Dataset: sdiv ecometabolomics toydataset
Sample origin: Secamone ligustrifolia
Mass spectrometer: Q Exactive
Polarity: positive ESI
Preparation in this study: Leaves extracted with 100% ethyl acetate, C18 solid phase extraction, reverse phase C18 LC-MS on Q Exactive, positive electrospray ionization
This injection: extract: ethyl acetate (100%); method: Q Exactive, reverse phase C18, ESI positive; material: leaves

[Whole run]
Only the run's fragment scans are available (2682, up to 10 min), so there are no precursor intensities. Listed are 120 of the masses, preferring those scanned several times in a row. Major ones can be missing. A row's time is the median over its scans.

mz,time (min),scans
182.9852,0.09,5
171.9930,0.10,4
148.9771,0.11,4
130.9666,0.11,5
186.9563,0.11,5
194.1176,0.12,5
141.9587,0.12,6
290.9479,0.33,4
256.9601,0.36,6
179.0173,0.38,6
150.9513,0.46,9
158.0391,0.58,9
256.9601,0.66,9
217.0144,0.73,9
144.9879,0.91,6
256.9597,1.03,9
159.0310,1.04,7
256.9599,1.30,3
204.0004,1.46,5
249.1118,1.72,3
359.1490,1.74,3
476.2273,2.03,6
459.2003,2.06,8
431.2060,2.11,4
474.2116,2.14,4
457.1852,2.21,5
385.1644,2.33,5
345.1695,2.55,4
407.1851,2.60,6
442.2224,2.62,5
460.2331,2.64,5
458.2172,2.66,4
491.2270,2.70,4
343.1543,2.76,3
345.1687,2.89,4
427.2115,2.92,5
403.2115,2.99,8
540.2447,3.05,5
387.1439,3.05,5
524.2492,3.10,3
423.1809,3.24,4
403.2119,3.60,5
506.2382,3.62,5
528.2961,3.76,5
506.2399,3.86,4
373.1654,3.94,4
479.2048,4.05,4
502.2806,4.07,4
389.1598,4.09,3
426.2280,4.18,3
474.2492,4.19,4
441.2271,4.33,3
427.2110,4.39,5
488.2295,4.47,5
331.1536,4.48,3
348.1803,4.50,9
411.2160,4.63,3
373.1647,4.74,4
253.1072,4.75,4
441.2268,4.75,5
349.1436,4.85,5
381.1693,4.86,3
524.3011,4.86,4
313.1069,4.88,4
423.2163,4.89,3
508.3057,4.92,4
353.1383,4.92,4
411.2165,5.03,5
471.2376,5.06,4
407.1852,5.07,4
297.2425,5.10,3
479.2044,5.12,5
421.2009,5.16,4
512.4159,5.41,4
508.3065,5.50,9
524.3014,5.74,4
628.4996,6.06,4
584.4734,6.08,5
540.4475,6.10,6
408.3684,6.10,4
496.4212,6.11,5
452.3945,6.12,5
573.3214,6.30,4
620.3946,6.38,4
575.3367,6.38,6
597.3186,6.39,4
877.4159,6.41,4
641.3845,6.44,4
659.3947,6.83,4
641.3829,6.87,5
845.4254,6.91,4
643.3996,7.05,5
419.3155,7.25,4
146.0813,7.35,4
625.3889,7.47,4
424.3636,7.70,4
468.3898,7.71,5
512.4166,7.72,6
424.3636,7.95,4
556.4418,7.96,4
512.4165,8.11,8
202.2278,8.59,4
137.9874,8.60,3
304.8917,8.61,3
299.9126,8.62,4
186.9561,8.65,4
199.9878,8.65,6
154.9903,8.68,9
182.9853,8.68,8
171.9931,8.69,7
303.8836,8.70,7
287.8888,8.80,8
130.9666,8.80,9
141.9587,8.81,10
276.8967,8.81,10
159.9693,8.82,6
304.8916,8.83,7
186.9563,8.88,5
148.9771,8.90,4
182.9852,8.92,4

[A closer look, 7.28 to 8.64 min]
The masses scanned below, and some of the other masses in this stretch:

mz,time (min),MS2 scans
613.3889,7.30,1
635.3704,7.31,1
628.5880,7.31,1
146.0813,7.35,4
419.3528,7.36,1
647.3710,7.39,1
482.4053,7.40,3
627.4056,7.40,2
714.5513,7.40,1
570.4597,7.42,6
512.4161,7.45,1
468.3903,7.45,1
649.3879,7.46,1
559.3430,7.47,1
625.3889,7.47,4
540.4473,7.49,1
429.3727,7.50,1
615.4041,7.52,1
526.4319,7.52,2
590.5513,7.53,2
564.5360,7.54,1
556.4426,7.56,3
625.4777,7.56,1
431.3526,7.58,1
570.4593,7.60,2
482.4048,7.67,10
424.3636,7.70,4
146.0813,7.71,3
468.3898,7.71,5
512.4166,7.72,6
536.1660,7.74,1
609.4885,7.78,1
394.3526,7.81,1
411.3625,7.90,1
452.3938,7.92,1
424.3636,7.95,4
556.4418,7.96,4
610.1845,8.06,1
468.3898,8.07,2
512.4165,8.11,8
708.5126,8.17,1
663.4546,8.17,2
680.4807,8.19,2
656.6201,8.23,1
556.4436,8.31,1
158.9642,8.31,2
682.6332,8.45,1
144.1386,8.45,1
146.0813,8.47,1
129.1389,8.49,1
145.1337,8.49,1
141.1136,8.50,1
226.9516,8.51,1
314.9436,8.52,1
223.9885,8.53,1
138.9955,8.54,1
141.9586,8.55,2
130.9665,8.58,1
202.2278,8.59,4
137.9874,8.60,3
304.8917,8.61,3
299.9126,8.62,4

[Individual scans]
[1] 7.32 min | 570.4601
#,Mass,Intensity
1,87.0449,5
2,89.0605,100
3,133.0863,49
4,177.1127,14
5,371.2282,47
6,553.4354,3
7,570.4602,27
Ion C29H64NO9+, likely [M+NH4]+ of C29H60O9; structure open. (p = 0.96). Class: Organooxygen compounds.
Peak formulas, by exact mass: 87.0449 C4H7O2+ | 89.0605 C4H9O2+ | 133.0863 C6H13O3+ | 177.1127 C8H17O4+ | 371.2282 C16H35O9+ | 570.4602 C29H64NO9+ (precursor)
Ranked candidates for C29H60O9 [M+NH4]+: CCCCCCCCCCCC(C)OCCOCCOCCOCCOCCOCCOCCOCCO: 0.26 | CCCCCCCCCCCCCOCCOCCOCCOCCOCCOCCOCCOCCO: 0.14 | CCCCCCCCCCC(CC)OCCOCCOCCOCCOCCOCCOCCOCCO (in silico): 0.04 | CCCCCCC(CCCCCC)OCCOCCOCCOCCOCCOCCOCCOCCO (in silico): 0.03 | none of these: 0.53

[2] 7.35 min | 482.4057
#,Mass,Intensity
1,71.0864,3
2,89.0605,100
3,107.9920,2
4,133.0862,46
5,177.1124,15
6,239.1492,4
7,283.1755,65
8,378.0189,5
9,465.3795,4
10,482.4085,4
Ion C25H56NO7+, likely [M+NH4]+ of C25H52O7; structure open. (p = 0.93).
Peak formulas, by exact mass: 239.1492 C10H23O6+ | 283.1755 C12H27O7+ | 482.4085 C25H56NO7+ (precursor)
Ranked candidates for C25H52O7 [M+NH4]+: CCCCCCCCCCCCCOCCOCCOCCOCCOCCOCCO: 0.28 | CCCCCCCCCCCC(C)OCCOCCOCCOCCOCCOCCO (in silico): 0.06 | none of these: 0.66

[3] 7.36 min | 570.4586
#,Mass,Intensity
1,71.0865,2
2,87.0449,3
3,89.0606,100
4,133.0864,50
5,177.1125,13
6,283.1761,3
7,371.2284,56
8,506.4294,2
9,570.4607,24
Ion C29H64NO9+, likely [M+NH4]+ of C29H60O9; structure open. (p = 0.95). Class: Organooxygen compounds.
Peak formulas, by exact mass: 89.0606 C4H9O2+ | 133.0864 C6H13O3+ | 177.1125 C8H17O4+ | 371.2284 C16H35O9+ | 570.4607 C29H64NO9+ (precursor)
Ranked candidates for C29H60O9 [M+NH4]+: CCCCCCCCCCCC(C)OCCOCCOCCOCCOCCOCCOCCOCCO: 0.26 | CCCCCCCCCCCCCOCCOCCOCCOCCOCCOCCOCCOCCO: 0.14 | CCCCCCCCCCC(CC)OCCOCCOCCOCCOCCOCCOCCOCCO (in silico): 0.04 | CCCCCCC(CCCCCC)OCCOCCOCCOCCOCCOCCOCCOCCO (in silico): 0.03 | none of these: 0.53

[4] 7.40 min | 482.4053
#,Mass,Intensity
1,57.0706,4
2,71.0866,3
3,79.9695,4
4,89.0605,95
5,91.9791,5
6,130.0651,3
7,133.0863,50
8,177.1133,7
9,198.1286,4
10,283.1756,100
Ion C25H56NO7+, likely [M+NH4]+ of C25H52O7; structure open. (p = 0.92). Class: Organooxygen compounds.
Peak formulas, by exact mass: 283.1756 C12H27O7+
Ranked candidates for C25H52O7 [M+NH4]+: CCCCCCCCCCCCCOCCOCCOCCOCCOCCOCCO: 0.28 | CCCCCCCCCCCC(C)OCCOCCOCCOCCOCCOCCO (in silico): 0.06 | none of these: 0.66

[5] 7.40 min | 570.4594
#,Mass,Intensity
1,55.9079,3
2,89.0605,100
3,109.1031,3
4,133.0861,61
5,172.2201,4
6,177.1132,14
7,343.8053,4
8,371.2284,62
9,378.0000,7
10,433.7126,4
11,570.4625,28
Ion C29H64NO9+, likely [M+NH4]+ of C29H60O9; structure open. (p = 0.94). Class: Organooxygen compounds.
Peak formulas, by exact mass: 89.0605 C4H9O2+ | 133.0861 C6H13O3+ | 177.1132 C8H17O4+ | 371.2284 C16H35O9+ | 570.4625 C29H64NO9+ (precursor)
Ranked candidates for C29H60O9 [M+NH4]+: CCCCCCCCCCCC(C)OCCOCCOCCOCCOCCOCCOCCOCCO: 0.26 | CCCCCCCCCCCCCOCCOCCOCCOCCOCCOCCOCCOCCO: 0.14 | CCCCCCCCCCC(CC)OCCOCCOCCOCCOCCOCCOCCOCCO (in silico): 0.04 | CCCCCCC(CCCCCC)OCCOCCOCCOCCOCCOCCOCCOCCO (in silico): 0.03 | none of these: 0.53

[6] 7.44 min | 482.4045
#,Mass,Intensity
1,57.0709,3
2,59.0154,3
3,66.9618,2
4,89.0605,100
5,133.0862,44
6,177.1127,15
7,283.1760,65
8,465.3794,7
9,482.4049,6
Ion C25H56NO7+, likely [M+NH4]+ of C25H52O7; structure open. (p = 0.93).
Peak formulas, by exact mass: 283.1760 C12H27O7+ | 465.3794 C25H53O7+ | 482.4049 C25H56NO7+ (precursor)
Ranked candidates for C25H52O7 [M+NH4]+: CCCCCCCCCCCCCOCCOCCOCCOCCOCCOCCO: 0.28 | CCCCCCCCCCCC(C)OCCOCCOCCOCCOCCOCCO (in silico): 0.06 | none of these: 0.66

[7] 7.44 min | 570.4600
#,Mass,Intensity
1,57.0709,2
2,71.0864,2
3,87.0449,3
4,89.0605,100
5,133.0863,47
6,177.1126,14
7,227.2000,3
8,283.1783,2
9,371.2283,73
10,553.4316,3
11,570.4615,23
Ion C29H64NO9+, likely [M+NH4]+ of C29H60O9; structure open. (p = 0.94). Class: Organooxygen compounds.
Peak formulas, by exact mass: 89.0605 C4H9O2+ | 133.0863 C6H13O3+ | 177.1126 C8H17O4+ | 371.2283 C16H35O9+ | 570.4615 C29H64NO9+ (precursor)
Ranked candidates for C29H60O9 [M+NH4]+: CCCCCCCCCCCC(C)OCCOCCOCCOCCOCCOCCOCCOCCO: 0.26 | CCCCCCCCCCCCCOCCOCCOCCOCCOCCOCCOCCOCCO: 0.14 | CCCCCCCCCCC(CC)OCCOCCOCCOCCOCCOCCOCCOCCO (in silico): 0.04 | CCCCCCC(CCCCCC)OCCOCCOCCOCCOCCOCCOCCOCCO (in silico): 0.03 | none of these: 0.53

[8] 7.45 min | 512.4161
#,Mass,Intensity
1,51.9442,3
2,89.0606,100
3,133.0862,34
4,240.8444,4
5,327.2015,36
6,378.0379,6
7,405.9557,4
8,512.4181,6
Ion C26H58NO8+, likely [M+NH4]+ of C26H54O8; structure open. (p = 0.95).
Peak formulas, by exact mass: 89.0606 C4H9O2+ | 133.0862 C6H13O3+ | 327.2015 C14H31O8+ | 512.4181 C26H58NO8+ (precursor)

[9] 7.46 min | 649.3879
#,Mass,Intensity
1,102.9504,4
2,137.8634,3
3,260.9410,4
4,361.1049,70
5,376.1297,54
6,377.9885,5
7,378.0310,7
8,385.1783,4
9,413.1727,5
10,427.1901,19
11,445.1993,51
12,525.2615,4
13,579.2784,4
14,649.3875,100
Ranked ion formulas (unconfirmed): C36H58O8P+ 0.19.

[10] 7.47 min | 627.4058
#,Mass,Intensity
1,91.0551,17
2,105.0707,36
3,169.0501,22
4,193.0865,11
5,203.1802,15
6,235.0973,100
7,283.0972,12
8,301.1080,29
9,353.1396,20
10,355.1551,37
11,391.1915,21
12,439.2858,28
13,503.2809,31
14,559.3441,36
Ranked ion formulas (unconfirmed): C41H55O5+ 0.28. Precursor loses C5H8 to 559.3441. Low-mass fragments fit 105.0707 C8H9+, 91.0551 C7H7+.

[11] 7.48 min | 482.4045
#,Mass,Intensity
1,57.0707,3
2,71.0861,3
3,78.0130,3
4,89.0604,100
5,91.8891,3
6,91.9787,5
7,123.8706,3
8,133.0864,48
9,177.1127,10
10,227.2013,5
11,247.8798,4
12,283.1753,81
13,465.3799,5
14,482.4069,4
Ion C25H56NO7+, likely [M+NH4]+ of C25H52O7; structure open. (p = 0.92). Class: Organooxygen compounds.
Peak formulas, by exact mass: 227.2013 C14H27O2+ | 283.1753 C12H27O7+ | 465.3799 C25H53O7+ | 482.4069 C25H56NO7+ (precursor)
Ranked candidates for C25H52O7 [M+NH4]+: CCCCCCCCCCCCCOCCOCCOCCOCCOCCOCCO: 0.28 | CCCCCCCCCCCC(C)OCCOCCOCCOCCOCCOCCO (in silico): 0.06 | none of these: 0.66

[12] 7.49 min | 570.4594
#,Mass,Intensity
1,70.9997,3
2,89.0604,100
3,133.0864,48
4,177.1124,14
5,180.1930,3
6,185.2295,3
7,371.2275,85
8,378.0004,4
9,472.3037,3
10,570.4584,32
Ion C29H64NO9+, likely [M+NH4]+ of C29H60O9; structure open. (p = 0.94). Class: Organooxygen compounds.
Peak formulas, by exact mass: 89.0604 C4H9O2+ | 133.0864 C6H13O3+ | 177.1124 C8H17O4+ | 371.2275 C16H35O9+ | 570.4584 C29H64NO9+ (precursor)
Ranked candidates for C29H60O9 [M+NH4]+: CCCCCCCCCCCC(C)OCCOCCOCCOCCOCCOCCOCCOCCO: 0.26 | CCCCCCCCCCCCCOCCOCCOCCOCCOCCOCCOCCOCCO: 0.14 | CCCCCCCCCCC(CC)OCCOCCOCCOCCOCCOCCOCCOCCO (in silico): 0.04 | CCCCCCC(CCCCCC)OCCOCCOCCOCCOCCOCCOCCOCCO (in silico): 0.03 | none of these: 0.53

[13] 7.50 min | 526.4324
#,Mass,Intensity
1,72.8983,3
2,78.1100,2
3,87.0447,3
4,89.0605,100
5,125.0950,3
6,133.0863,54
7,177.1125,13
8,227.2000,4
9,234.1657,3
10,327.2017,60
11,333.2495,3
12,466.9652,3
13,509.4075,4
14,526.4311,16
Ion C27H60NO8+, likely [M+NH4]+ of C27H56O8; structure open. (p = 0.98). Class: Organooxygen compounds.
Peak formulas, by exact mass: 327.2017 C14H31O8+ | 509.4075 C27H57O8+ | 526.4311 C27H60NO8+ (precursor)
Ranked candidates for C27H56O8 [M+NH4]+: CCCCCCCCCCCCCOCCOCCOCCOCCOCCOCCOCCO: 0.19 | CCCCCCCCCCCC(C)OCCOCCOCCOCCOCCOCCOCCO (in silico): 0.10 | none of these: 0.71

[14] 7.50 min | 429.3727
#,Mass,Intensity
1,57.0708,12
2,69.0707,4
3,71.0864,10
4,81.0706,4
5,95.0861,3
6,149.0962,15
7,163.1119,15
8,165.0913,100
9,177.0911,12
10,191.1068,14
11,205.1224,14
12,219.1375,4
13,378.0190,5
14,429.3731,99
Ion formula C29H49O2+; adduct and structure open. (p = 0.98). Class: Prenol lipids.
Peak formulas, by exact mass: 57.0708 C4H9+ | 69.0707 C5H9+ | 71.0864 C5H11+ | 81.0706 C6H9+ | 149.0962 C10H13O+ | 163.1119 C11H15O+ | 165.0913 C10H13O2+ | 177.0911 C11H13O2+ | 191.1068 C12H15O2+ | 205.1224 C13H17O2+ | 429.3731 C29H49O2+ (precursor)

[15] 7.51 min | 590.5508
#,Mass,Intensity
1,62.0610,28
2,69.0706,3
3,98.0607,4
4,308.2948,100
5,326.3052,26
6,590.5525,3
Ion C38H72NO3+, likely [M+H]+ of C38H71NO3; structure open. (p = 0.93).
Peak formulas, by exact mass: 62.0610 C2H8NO+ | 308.2948 C20H38NO+ | 590.5525 C38H72NO3+ (precursor)
Ranked candidates for C38H71NO3 [M+H]+: 2-[(9Z)-octadecenoylamino]ethyl (9Z)-octadecenoate, CCCCCCCCC=CCCCCCCCC(=O)NCCOC(=O)CCCCCCCC=CCCCCCCCC: 0.48 | N-(2-hydroxyethyl)-N-[(Z)-octadec-9-enoyl]octadec-9-enamide, CCCCCCCCC=CCCCCCCCC(=O)N(CCO)C(=O)CCCCCCCC=CCCCCCCCC: 0.17 | none of these: 0.35

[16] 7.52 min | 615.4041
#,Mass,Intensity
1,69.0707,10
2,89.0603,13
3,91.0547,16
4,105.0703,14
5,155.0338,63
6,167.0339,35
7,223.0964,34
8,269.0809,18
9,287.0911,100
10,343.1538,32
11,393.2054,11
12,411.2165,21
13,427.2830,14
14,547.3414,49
Low-mass fragments fit 105.0703 C8H9+, 91.0547 C7H7+, 89.0603 C4H9O2+, 69.0707 C5H9+.

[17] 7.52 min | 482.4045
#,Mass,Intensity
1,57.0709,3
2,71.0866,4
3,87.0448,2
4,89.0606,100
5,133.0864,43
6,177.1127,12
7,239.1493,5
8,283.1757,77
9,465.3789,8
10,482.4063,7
Ion C25H56NO7+, likely [M+NH4]+ of C25H52O7; structure open. (p = 0.92).
Peak formulas, by exact mass: 71.0866 C5H11+ | 239.1493 C10H23O6+ | 283.1757 C12H27O7+ | 465.3789 C25H53O7+ | 482.4063 C25H56NO7+ (precursor)
Ranked candidates for C25H52O7 [M+NH4]+: CCCCCCCCCCCCCOCCOCCOCCOCCOCCOCCO: 0.28 | CCCCCCCCCCCC(C)OCCOCCOCCOCCOCCOCCO (in silico): 0.06 | none of these: 0.66

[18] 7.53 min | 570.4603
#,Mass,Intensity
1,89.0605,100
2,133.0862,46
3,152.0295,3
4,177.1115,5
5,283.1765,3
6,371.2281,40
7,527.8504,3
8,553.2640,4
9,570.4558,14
Ion C29H64NO9+, likely [M+NH4]+ of C29H60O9; structure open. (p = 0.95). Class: Organooxygen compounds.
Peak formulas, by exact mass: 89.0605 C4H9O2+ | 133.0862 C6H13O3+ | 371.2281 C16H35O9+ | 570.4558 C29H64NO9+ (precursor)
Ranked candidates for C29H60O9 [M+NH4]+: CCCCCCCCCCCC(C)OCCOCCOCCOCCOCCOCCOCCOCCO: 0.26 | CCCCCCCCCCCCCOCCOCCOCCOCCOCCOCCOCCOCCO: 0.14 | CCCCCCCCCCC(CC)OCCOCCOCCOCCOCCOCCOCCOCCO (in silico): 0.04 | CCCCCCC(CCCCCC)OCCOCCOCCOCCOCCOCCOCCOCCO (in silico): 0.03 | none of these: 0.53

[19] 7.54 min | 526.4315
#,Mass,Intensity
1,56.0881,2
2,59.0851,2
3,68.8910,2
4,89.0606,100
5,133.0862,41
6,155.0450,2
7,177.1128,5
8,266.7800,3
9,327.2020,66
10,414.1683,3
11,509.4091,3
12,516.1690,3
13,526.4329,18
Ion C27H60NO8+, likely [M+NH4]+ of C27H56O8; structure open. (p = 0.97). Class: Organooxygen compounds.
Peak formulas, by exact mass: 327.2020 C14H31O8+ | 526.4329 C27H60NO8+ (precursor)
Ranked candidates for C27H56O8 [M+NH4]+: CCCCCCCCCCCCCOCCOCCOCCOCCOCCOCCOCCO: 0.19 | CCCCCCCCCCCC(C)OCCOCCOCCOCCOCCOCCOCCO (in silico): 0.10 | none of these: 0.71

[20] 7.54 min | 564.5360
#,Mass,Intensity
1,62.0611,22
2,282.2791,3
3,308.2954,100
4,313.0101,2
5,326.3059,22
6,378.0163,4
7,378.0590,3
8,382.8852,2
Ion C36H70NO3+, likely [M+H]+ of C36H69NO3; structure open. (p = 0.88). Class: Fatty Acyls.
Peak formulas, by exact mass: 62.0611 C2H8NO+ | 308.2954 C20H38NO+ | 326.3059 C20H40NO2+
Ranked candidates for C36H69NO3 [M+H]+: N-hexadecanoyl-N-(2-hydroxyethyl)octadec-9-enamide, CCCCCCCCC=CCCCCCCCC(=O)N(CCO)C(=O)CCCCCCCCCCCCCCC: 0.19 | CCCCCCCCC=CCCCCCCCC(=O)NCCOC(=O)CCCCCCCCCCCCCCC (in silico): 0.10 | CCCCCCCCC=CCCCCCCCC(=O)OCCNC(=O)CCCCCCCCCCCCCCC (in silico): 0.07 | none of these: 0.64

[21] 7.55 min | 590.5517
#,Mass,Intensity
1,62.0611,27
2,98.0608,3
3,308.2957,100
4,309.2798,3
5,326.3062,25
Ion C38H72NO3+, likely [M+H]+ of C38H71NO3; structure open. (p = 0.93).
Peak formulas, by exact mass: 62.0611 C2H8NO+ | 308.2957 C20H38NO+ | 326.3062 C20H40NO2+
Ranked candidates for C38H71NO3 [M+H]+: 2-[(9Z)-octadecenoylamino]ethyl (9Z)-octadecenoate, CCCCCCCCC=CCCCCCCCC(=O)NCCOC(=O)CCCCCCCC=CCCCCCCCC: 0.48 | N-(2-hydroxyethyl)-N-[(Z)-octadec-9-enoyl]octadec-9-enamide, CCCCCCCCC=CCCCCCCCC(=O)N(CCO)C(=O)CCCCCCCC=CCCCCCCCC: 0.17 | none of these: 0.35

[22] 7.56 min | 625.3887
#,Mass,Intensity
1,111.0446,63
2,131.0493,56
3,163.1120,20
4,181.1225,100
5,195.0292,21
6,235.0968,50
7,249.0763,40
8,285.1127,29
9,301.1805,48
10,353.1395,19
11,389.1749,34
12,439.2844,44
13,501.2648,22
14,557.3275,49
Ranked ion formulas (unconfirmed): C41H53O5+ 0.49. Precursor loses C5H8 to 557.3275. Low-mass fragments fit 111.0446 C6H7O2+.

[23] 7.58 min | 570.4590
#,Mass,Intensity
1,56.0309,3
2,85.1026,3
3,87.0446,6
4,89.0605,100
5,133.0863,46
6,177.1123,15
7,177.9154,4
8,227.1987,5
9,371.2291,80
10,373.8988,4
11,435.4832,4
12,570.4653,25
Ion C29H64NO9+, likely [M+NH4]+ of C29H60O9; structure open. (p = 0.94). Class: Organooxygen compounds.
Peak formulas, by exact mass: 87.0446 C4H7O2+ | 89.0605 C4H9O2+ | 133.0863 C6H13O3+ | 177.1123 C8H17O4+ | 371.2291 C16H35O9+ | 570.4653 C29H64NO9+ (precursor)
Ranked candidates for C29H60O9 [M+NH4]+: CCCCCCCCCCCC(C)OCCOCCOCCOCCOCCOCCOCCOCCO: 0.26 | CCCCCCCCCCCCCOCCOCCOCCOCCOCCOCCOCCOCCO: 0.14 | CCCCCCCCCCC(CC)OCCOCCOCCOCCOCCOCCOCCOCCO (in silico): 0.04 | CCCCCCC(CCCCCC)OCCOCCOCCOCCOCCOCCOCCOCCO (in silico): 0.03 | none of these: 0.53

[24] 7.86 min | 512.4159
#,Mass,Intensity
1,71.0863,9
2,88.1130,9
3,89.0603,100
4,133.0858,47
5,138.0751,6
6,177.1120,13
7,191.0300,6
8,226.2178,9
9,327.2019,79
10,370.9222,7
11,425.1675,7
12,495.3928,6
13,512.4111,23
Ion C26H58NO8+, likely [M+NH4]+ of C26H54O8; structure open. (p = 0.94). Class: Organooxygen compounds.
Peak formulas, by exact mass: 71.0863 C5H11+ | 89.0603 C4H9O2+ | 133.0858 C6H13O3+ | 177.1120 C8H17O4+ | 226.2178 C14H28NO+ | 327.2019 C14H31O8+ | 495.3928 C26H55O8+

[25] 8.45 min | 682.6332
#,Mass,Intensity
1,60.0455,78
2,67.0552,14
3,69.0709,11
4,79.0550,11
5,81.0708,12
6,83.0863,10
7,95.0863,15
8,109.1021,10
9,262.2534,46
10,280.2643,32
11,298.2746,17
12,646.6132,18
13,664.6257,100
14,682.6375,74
Ion C42H84NO5+, likely [M+H]+ of C42H83NO5; structure open. (p = 0.98).
Peak formulas, by exact mass: 60.0455 C2H6NO+ | 67.0552 C5H7+ | 69.0709 C5H9+ | 79.0550 C6H7+ | 81.0708 C6H9+ | 83.0863 C6H11+ | 95.0863 C7H11+ | 109.1021 C8H13+ | 262.2534 C18H32N+ | 280.2643 C18H34NO+ | 298.2746 C18H36NO2+ | 664.6257 C42H82NO4+ | 682.6375 C42H84NO5+ (precursor)

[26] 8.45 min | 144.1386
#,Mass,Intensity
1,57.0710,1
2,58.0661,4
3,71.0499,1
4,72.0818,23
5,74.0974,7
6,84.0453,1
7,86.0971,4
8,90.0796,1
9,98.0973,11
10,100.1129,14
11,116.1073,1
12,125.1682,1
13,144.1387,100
Ion C8H18NO+, likely [M+H]+ of C8H17NO; structure open. (p = 0.92).
Peak formulas, by exact mass: 58.0661 C3H8N+ | 72.0818 C4H10N+ | 74.0974 C4H12N+ | 86.0971 C5H12N+ | 98.0973 C6H12N+ | 100.1129 C6H14N+ | 144.1387 C8H18NO+ (precursor)
Ranked candidates for C8H17NO [M+H]+: 3-(diethylamino)butan-2-one, CCN(CC)C(C)C(C)=O: 0.26 | none of these: 0.74

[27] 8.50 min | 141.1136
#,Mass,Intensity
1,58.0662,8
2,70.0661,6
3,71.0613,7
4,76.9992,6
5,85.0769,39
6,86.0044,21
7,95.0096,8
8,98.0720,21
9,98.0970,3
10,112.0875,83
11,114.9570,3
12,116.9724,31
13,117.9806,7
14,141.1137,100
Ion C6H13N4+, likely [M+H]+ of C6H12N4; structure open. (p = 0.96). Class: Diazinanes.
Peak formulas, by exact mass: 58.0662 C3H8N+ | 70.0661 C4H8N+ | 71.0613 C3H7N2+ | 85.0769 C4H9N2+ | 98.0720 C4H8N3+ | 112.0875 C5H10N3+ | 141.1137 C6H13N4+ (precursor)

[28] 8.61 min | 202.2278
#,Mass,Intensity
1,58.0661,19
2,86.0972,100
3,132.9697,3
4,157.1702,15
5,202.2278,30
Ion formula C11H28N3+; adduct and structure open. (p = 1.00).
Peak formulas, by exact mass: 58.0661 C3H8N+ | 86.0972 C5H12N+ | 157.1702 C9H21N2+ | 202.2278 C11H28N3+ (precursor)
Ranked candidates for C11H27N3 [M+H]+: 2,6,10-Trimethyl-2,6,10-triazaundecane, CN(C)CCCN(C)CCCN(C)C: 0.37 | none of these: 0.63

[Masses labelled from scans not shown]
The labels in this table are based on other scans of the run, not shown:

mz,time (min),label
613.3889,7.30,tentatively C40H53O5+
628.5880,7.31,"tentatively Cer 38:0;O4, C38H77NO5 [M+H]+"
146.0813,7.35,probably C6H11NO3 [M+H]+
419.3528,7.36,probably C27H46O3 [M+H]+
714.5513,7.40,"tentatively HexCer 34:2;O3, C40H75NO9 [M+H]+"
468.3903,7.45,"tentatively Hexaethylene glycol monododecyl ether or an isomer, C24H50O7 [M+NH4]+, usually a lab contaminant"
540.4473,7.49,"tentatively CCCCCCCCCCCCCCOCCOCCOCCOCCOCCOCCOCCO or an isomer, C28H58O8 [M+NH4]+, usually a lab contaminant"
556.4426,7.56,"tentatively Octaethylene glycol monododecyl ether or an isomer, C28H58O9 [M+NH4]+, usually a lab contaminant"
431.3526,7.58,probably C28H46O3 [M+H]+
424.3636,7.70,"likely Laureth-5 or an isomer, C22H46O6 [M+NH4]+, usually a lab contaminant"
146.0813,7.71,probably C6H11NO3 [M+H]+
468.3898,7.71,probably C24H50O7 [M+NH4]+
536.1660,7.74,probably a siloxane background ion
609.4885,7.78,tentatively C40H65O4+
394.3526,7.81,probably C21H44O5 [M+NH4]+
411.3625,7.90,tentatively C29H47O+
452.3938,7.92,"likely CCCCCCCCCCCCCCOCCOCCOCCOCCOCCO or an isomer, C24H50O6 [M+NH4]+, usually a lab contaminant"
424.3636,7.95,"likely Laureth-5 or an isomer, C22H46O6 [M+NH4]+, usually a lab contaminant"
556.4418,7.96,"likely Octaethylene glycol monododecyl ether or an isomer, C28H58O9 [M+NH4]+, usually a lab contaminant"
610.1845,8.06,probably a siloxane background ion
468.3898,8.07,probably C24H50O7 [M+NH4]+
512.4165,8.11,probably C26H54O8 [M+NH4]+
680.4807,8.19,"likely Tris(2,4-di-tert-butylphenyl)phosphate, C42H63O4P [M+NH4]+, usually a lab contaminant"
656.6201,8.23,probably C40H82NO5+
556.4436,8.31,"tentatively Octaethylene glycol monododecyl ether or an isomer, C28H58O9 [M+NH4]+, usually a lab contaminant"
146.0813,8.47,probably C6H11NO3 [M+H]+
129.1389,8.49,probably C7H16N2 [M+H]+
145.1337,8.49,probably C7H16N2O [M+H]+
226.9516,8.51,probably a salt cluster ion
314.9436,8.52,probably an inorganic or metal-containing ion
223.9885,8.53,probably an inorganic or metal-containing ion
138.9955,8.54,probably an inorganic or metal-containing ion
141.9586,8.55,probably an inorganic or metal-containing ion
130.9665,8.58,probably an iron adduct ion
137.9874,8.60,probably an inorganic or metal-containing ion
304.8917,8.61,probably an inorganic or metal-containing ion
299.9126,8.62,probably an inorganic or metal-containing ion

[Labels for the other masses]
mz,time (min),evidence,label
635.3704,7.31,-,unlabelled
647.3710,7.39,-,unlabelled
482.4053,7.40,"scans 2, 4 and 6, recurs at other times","probably C25H52O7 [M+NH4]+ (perhaps background, or a peak's tail)"
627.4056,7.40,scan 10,unlabelled
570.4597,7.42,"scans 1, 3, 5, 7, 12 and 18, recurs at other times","probably C29H60O9 [M+NH4]+ (perhaps background, or a peak's tail)"
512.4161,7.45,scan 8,probably C26H54O8 [M+NH4]+
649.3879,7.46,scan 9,unlabelled
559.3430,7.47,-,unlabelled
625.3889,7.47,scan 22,unlabelled
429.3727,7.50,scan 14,C29H49O2+
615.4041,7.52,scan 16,unlabelled
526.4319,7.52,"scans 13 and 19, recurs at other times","probably C27H56O8 [M+NH4]+ (perhaps background, or a peak's tail)"
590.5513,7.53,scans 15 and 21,probably C38H71NO3 [M+H]+
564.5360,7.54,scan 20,probably C36H69NO3 [M+H]+
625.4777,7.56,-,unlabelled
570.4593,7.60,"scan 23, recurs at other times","probably C29H60O9 [M+NH4]+ (perhaps background, or a peak's tail)"
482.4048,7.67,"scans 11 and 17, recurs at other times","probably C25H52O7 [M+NH4]+ (perhaps background, or a peak's tail)"
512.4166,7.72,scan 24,probably C26H54O8 [M+NH4]+
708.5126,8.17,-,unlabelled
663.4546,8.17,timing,"probably [M+H]+ of the molecule that gives 680.4807 (likely Tris(2,4-di-tert-butylphenyl)phosphate), usually a lab contaminant"
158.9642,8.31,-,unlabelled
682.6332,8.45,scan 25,probably C42H83NO5 [M+H]+
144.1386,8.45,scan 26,probably C8H17NO [M+H]+
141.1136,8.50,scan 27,probably C6H12N4 [M+H]+
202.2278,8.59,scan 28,C11H28N3+

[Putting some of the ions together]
- At 8.19 min, 2 masses probably come from one molecule, likely Tris(2,4-di-tert-butylphenyl)phosphate (C42H63O4P), usually a lab contaminant: 680.4807 [M+NH4]+ and 663.4546 [M+H]+.